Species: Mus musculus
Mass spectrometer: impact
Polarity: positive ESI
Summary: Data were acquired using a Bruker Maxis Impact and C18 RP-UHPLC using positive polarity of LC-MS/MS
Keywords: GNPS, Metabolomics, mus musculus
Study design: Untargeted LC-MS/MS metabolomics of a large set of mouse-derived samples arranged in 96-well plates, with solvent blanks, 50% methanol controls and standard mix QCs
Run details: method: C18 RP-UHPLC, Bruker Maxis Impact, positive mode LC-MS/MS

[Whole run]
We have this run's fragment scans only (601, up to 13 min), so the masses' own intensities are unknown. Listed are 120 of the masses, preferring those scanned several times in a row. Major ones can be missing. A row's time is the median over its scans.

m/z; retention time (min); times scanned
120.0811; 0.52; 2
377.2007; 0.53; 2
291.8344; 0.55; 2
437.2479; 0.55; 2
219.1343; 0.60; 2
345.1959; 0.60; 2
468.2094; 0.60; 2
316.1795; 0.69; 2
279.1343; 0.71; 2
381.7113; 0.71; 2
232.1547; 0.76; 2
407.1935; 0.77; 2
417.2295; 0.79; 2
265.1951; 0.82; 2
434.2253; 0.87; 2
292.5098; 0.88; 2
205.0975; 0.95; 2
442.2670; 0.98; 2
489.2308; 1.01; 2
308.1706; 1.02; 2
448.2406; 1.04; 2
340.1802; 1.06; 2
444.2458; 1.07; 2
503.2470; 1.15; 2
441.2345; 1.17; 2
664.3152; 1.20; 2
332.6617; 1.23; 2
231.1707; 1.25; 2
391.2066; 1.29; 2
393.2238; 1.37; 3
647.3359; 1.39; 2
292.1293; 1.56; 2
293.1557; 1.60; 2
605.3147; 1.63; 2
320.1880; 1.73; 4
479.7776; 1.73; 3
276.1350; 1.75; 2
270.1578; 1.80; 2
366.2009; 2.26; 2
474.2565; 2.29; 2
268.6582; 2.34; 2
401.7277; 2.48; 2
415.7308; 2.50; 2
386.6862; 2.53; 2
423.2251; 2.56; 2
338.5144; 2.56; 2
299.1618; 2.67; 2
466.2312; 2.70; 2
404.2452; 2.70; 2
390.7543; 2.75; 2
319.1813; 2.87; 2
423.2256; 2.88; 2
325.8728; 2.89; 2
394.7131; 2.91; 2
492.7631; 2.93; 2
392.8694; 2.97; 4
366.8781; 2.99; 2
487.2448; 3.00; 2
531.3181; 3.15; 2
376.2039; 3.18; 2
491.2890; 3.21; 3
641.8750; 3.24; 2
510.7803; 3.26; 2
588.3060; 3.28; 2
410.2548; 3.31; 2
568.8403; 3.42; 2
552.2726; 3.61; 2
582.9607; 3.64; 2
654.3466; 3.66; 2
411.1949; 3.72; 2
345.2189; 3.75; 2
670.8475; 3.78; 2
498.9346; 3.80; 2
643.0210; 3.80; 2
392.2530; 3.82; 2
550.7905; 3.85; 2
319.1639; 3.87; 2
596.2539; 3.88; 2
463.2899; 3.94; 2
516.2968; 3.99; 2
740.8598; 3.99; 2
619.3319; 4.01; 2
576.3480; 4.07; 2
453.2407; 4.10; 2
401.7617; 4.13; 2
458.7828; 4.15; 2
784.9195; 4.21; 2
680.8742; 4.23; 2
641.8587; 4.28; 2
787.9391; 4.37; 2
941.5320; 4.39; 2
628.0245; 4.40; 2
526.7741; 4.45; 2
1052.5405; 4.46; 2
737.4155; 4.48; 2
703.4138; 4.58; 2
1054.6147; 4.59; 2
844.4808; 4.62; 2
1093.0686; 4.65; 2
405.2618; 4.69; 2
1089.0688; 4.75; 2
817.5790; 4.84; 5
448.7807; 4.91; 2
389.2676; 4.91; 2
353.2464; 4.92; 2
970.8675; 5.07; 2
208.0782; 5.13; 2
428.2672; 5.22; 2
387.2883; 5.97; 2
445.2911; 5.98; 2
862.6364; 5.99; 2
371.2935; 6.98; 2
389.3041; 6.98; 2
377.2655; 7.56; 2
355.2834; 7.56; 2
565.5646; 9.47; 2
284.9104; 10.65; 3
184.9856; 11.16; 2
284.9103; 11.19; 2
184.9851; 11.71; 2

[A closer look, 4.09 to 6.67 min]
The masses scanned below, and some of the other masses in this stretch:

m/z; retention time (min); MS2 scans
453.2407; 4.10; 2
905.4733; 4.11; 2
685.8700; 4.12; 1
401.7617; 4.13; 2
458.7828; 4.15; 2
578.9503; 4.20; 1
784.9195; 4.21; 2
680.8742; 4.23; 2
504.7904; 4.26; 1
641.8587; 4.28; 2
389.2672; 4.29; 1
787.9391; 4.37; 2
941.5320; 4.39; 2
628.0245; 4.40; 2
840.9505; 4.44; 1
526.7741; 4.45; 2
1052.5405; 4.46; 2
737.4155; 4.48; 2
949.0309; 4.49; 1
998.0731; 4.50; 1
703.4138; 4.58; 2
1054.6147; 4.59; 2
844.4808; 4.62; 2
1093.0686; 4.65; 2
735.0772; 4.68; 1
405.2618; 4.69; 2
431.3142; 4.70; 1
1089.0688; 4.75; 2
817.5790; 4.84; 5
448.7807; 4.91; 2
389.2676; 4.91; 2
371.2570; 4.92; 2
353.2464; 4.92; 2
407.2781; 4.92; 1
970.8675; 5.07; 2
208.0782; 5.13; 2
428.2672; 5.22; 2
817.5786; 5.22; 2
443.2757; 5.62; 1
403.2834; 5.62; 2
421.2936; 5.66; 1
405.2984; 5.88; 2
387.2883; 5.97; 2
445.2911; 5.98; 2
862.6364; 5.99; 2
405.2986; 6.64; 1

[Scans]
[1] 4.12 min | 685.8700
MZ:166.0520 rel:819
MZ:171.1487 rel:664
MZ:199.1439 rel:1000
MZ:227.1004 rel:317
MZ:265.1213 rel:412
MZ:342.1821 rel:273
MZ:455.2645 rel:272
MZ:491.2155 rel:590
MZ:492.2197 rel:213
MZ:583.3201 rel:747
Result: Low-mass fragments fit 171.1487 C9H19N2O+. Formula: undetermined. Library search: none.

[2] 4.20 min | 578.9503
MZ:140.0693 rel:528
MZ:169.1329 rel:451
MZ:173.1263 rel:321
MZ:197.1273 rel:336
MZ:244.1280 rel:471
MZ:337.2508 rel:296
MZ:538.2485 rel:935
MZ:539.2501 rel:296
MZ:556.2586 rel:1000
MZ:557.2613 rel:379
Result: Formula: undetermined. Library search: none.

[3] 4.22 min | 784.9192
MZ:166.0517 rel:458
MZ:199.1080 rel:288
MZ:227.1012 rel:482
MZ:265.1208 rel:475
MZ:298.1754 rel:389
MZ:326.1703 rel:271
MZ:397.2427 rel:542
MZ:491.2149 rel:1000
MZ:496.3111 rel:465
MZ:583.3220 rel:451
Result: Formula: undetermined. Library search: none.

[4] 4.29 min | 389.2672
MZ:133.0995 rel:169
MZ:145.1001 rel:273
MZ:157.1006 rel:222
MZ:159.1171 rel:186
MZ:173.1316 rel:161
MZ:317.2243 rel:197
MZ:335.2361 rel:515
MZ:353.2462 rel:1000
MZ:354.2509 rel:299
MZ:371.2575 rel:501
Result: Neutral formula C24H40O6 ([M+H-2H2O]+); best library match 3alpha,6beta,7beta,12alpha-Tetrahydroxy-5beta-cholan-24-oic Acid, SMILES CC(CCC(=O)O)C1CCC2C3C(O)C(O)C4CC(O)CCC4(C)C3CC(O)C12C.
Peak assignments: 371.2575 C24H35O3+; 353.2462 C24H33O2+; 335.2361 C24H31O+; 173.1316 C13H17+; 159.1171 C12H15+; 157.1006 C12H13+; 145.1001 C11H13+

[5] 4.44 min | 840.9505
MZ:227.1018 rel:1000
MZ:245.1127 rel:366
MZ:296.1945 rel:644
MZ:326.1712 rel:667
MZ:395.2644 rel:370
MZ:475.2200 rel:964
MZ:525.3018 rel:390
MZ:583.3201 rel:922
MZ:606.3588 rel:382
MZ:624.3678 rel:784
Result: Formula: undetermined. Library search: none.

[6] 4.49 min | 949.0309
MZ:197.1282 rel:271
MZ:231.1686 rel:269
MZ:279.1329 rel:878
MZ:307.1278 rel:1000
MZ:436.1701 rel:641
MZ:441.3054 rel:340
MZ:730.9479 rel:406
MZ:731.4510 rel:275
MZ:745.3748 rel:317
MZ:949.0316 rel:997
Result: Formula: undetermined. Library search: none.

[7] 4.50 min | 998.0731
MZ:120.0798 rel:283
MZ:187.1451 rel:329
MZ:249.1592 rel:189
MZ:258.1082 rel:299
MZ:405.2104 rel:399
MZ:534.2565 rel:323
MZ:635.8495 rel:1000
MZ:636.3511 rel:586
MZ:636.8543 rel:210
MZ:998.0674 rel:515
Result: Formula: undetermined. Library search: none.

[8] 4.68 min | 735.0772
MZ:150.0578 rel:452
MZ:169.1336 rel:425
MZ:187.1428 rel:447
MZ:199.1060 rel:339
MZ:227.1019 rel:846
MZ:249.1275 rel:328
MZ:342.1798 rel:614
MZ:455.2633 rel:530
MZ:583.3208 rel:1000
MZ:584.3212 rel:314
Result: Low-mass fragments fit 169.1336 C9H17N2O+. Formula: undetermined. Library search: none.

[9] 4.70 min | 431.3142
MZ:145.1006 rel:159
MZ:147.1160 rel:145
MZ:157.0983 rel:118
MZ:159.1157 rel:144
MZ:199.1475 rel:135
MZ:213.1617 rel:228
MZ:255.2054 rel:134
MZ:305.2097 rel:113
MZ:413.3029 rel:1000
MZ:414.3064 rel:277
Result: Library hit: CC(CCCC(CO)C(=O)O)C1CCC2C3C(O)CC4CC(O)CCC4(C)C3CC(O)C12C; C27H46O6; [M+H-2H2O]+. A positional isomer or stereoisomer could give the same spectrum.
Peak assignments: 413.3029 C27H41O3+; 305.2097 C19H29O3+; 199.1475 C15H19+; 159.1157 C12H15+; 147.1160 C11H15+; 145.1006 C11H13+

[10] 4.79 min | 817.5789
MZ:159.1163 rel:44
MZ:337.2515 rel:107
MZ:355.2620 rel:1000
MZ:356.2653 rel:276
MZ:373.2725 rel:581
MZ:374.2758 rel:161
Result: The ion is C48H81O10+.
Peak assignments: 373.2725 C24H37O3+; 355.2620 C24H35O2+; 337.2515 C24H33O+; 159.1163 C12H15+

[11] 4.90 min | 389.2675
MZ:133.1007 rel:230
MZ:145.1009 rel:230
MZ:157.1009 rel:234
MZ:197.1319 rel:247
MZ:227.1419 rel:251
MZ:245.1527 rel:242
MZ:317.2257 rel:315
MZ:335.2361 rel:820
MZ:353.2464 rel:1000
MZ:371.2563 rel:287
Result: The ion is C24H37O4+.
Peak assignments: 371.2563 C24H35O3+; 353.2464 C24H33O2+; 335.2361 C24H31O+; 317.2257 C24H29+; 245.1527 C16H21O2+; 227.1419 C16H19O+; 197.1319 C15H17+; 157.1009 C12H13+; 145.1009 C11H13+; 133.1007 C10H13+

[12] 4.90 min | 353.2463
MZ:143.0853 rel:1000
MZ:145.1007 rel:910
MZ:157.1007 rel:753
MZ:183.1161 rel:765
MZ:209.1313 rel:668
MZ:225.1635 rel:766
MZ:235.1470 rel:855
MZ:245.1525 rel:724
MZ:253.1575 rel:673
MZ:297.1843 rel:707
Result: The ion is C24H33O2+. Possibly formed in the source.
Peak assignments: 297.1843 C20H25O2+; 253.1575 C18H21O+; 245.1525 C16H21O2+; 235.1470 C18H19+; 225.1635 C17H21+; 209.1313 C16H17+; 183.1161 C14H15+; 157.1007 C12H13+; 145.1007 C11H13+; 143.0853 C11H11+

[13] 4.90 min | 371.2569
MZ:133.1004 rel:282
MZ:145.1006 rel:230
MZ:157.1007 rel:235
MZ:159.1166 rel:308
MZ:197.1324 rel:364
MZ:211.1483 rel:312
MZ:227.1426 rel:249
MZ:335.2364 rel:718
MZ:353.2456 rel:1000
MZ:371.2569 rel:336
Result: The ion is C24H35O3+. Possibly formed in the source.
Peak assignments: 371.2569 precursor; 353.2456 C24H33O2+; 335.2364 C24H31O+; 227.1426 C16H19O+; 211.1483 C16H19+; 197.1324 C15H17+; 159.1166 C12H15+; 157.1007 C12H13+; 145.1006 C11H13+; 133.1004 C10H13+

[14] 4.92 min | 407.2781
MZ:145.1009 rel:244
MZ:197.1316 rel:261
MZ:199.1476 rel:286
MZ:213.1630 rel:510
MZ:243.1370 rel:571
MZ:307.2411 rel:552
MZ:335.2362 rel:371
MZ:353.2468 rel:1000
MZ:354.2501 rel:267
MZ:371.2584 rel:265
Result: [M+H]+ of 3-alpha-7-beta-12-keto (C24H38O5); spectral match. CC(CCC(=O)O)C1CCC2C3C(O)CC4CC(O)CCC4(C)C3CC(=O)C12C Isomers are not excluded.
Peak assignments: 371.2584 C24H35O3+; 353.2468 C24H33O2+; 335.2362 C24H31O+; 307.2411 C23H31+; 213.1630 C16H21+; 199.1476 C15H19+; 197.1316 C15H17+; 145.1009 C11H13+

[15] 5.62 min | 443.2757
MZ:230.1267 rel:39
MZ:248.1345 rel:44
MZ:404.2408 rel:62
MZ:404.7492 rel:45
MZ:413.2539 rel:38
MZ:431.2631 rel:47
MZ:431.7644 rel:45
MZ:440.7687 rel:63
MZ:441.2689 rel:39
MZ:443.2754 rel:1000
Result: The ion is C25H40NaO5+. Another ion of the same compound would help confirm this.

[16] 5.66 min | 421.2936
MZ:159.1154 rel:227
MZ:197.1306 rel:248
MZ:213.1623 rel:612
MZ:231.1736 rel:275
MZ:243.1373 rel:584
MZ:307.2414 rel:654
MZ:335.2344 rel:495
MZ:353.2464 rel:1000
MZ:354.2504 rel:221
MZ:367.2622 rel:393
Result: Level 2: C25H40O5 | [M+H]+ | COC(=O)CCC(C)C1CCC2C3C(O)CC4CC(O)CCC4(C)C3CC(=O)C12C No standard was run, so an isomer is possible.
Peak assignments: 367.2622 C25H35O2+; 353.2464 C24H33O2+; 307.2414 C23H31+; 231.1736 C16H23O+

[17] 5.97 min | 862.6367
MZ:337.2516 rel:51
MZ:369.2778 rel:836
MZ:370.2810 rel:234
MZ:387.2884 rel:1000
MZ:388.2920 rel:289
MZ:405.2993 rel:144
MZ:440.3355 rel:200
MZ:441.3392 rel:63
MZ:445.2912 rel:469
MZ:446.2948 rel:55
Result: Ion formula probably C50H88NO10+. Another ion of the same compound would help confirm this.
Peak assignments: 440.3355 C25H46NO5+; 405.2993 C25H41O4+; 387.2884 C25H39O3+; 369.2778 C25H37O2+; 337.2516 C24H33O+

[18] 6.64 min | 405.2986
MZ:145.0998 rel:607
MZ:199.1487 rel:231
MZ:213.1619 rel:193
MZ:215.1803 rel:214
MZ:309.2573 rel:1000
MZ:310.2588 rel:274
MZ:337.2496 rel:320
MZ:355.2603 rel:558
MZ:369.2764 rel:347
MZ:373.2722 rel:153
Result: Precursor loses CH4O to 373.2722. Formula: undetermined. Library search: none.

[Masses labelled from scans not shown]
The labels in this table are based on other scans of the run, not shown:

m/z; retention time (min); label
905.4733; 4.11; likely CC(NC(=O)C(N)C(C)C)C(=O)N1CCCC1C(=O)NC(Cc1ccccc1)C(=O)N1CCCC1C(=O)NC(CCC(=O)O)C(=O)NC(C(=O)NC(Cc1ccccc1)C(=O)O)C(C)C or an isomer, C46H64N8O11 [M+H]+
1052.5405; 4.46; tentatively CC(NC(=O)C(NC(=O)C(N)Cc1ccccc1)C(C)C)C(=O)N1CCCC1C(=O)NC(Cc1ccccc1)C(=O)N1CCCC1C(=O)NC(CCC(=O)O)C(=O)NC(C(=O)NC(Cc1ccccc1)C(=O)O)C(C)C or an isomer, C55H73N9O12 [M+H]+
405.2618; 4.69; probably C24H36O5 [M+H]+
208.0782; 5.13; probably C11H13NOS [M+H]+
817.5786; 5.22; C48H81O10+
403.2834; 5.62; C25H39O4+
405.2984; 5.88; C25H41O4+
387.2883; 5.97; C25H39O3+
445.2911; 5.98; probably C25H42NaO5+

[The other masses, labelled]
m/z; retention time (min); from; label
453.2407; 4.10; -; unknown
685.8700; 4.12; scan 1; unknown
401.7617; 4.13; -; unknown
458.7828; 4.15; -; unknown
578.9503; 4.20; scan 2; unknown
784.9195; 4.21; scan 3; unknown
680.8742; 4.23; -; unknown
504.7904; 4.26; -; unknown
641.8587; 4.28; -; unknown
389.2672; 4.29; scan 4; putatively 3alpha,6beta,7beta,12alpha-Tetrahydroxy-5beta-cholan-24-oic Acid, C24H40O6 [M+H-2H2O]+
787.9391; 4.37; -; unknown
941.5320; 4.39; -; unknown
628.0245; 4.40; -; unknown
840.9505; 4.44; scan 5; unknown
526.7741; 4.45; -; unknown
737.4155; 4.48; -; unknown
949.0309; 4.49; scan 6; unknown
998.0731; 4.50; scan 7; unknown
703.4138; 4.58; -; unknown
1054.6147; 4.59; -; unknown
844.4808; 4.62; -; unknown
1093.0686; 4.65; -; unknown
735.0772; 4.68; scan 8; unknown
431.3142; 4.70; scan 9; putatively CC(CCCC(CO)C(=O)O)C1CCC2C3C(O)CC4CC(O)CCC4(C)C3CC(O)C12C, C27H46O6 [M+H-2H2O]+
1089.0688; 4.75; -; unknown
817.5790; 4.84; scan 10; C48H81O10+
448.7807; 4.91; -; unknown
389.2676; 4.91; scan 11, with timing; probably [M+H-H2O]+ of the molecule that gives 407.2781 (putatively 3-alpha-7-beta-12-keto)
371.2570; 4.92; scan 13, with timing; probably [M+H-2H2O]+ of the molecule that gives 407.2781 (putatively 3-alpha-7-beta-12-keto)
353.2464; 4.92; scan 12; C24H33O2+
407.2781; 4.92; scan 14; putatively 3-alpha-7-beta-12-keto, C24H38O5 [M+H]+
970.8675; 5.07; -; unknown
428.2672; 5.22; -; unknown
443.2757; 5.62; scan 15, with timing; probably [M+Na]+ of the molecule that gives 421.2936 (C25H40O5)
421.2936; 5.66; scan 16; putatively COC(=O)CCC(C)C1CCC2C3C(O)CC4CC(O)CCC4(C)C3CC(=O)C12C, C25H40O5 [M+H]+
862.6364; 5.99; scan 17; tentatively C50H88NO10+
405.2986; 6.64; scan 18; unknown

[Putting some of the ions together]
- At 4.92 min, 3 masses probably come from one molecule, putatively 3-alpha-7-beta-12-keto (C24H38O5): 407.2781 [M+H]+, 389.2676 [M+H-H2O]+ and 371.2570 [M+H-2H2O]+.
- At 5.66 min, 2 masses probably come from one molecule, putatively COC(=O)CCC(C)C1CCC2C3C(O)CC4CC(O)CCC4(C)C3CC(=O)C12C (C25H40O5): 421.2936 [M+H]+ and 443.2757 [M+Na]+.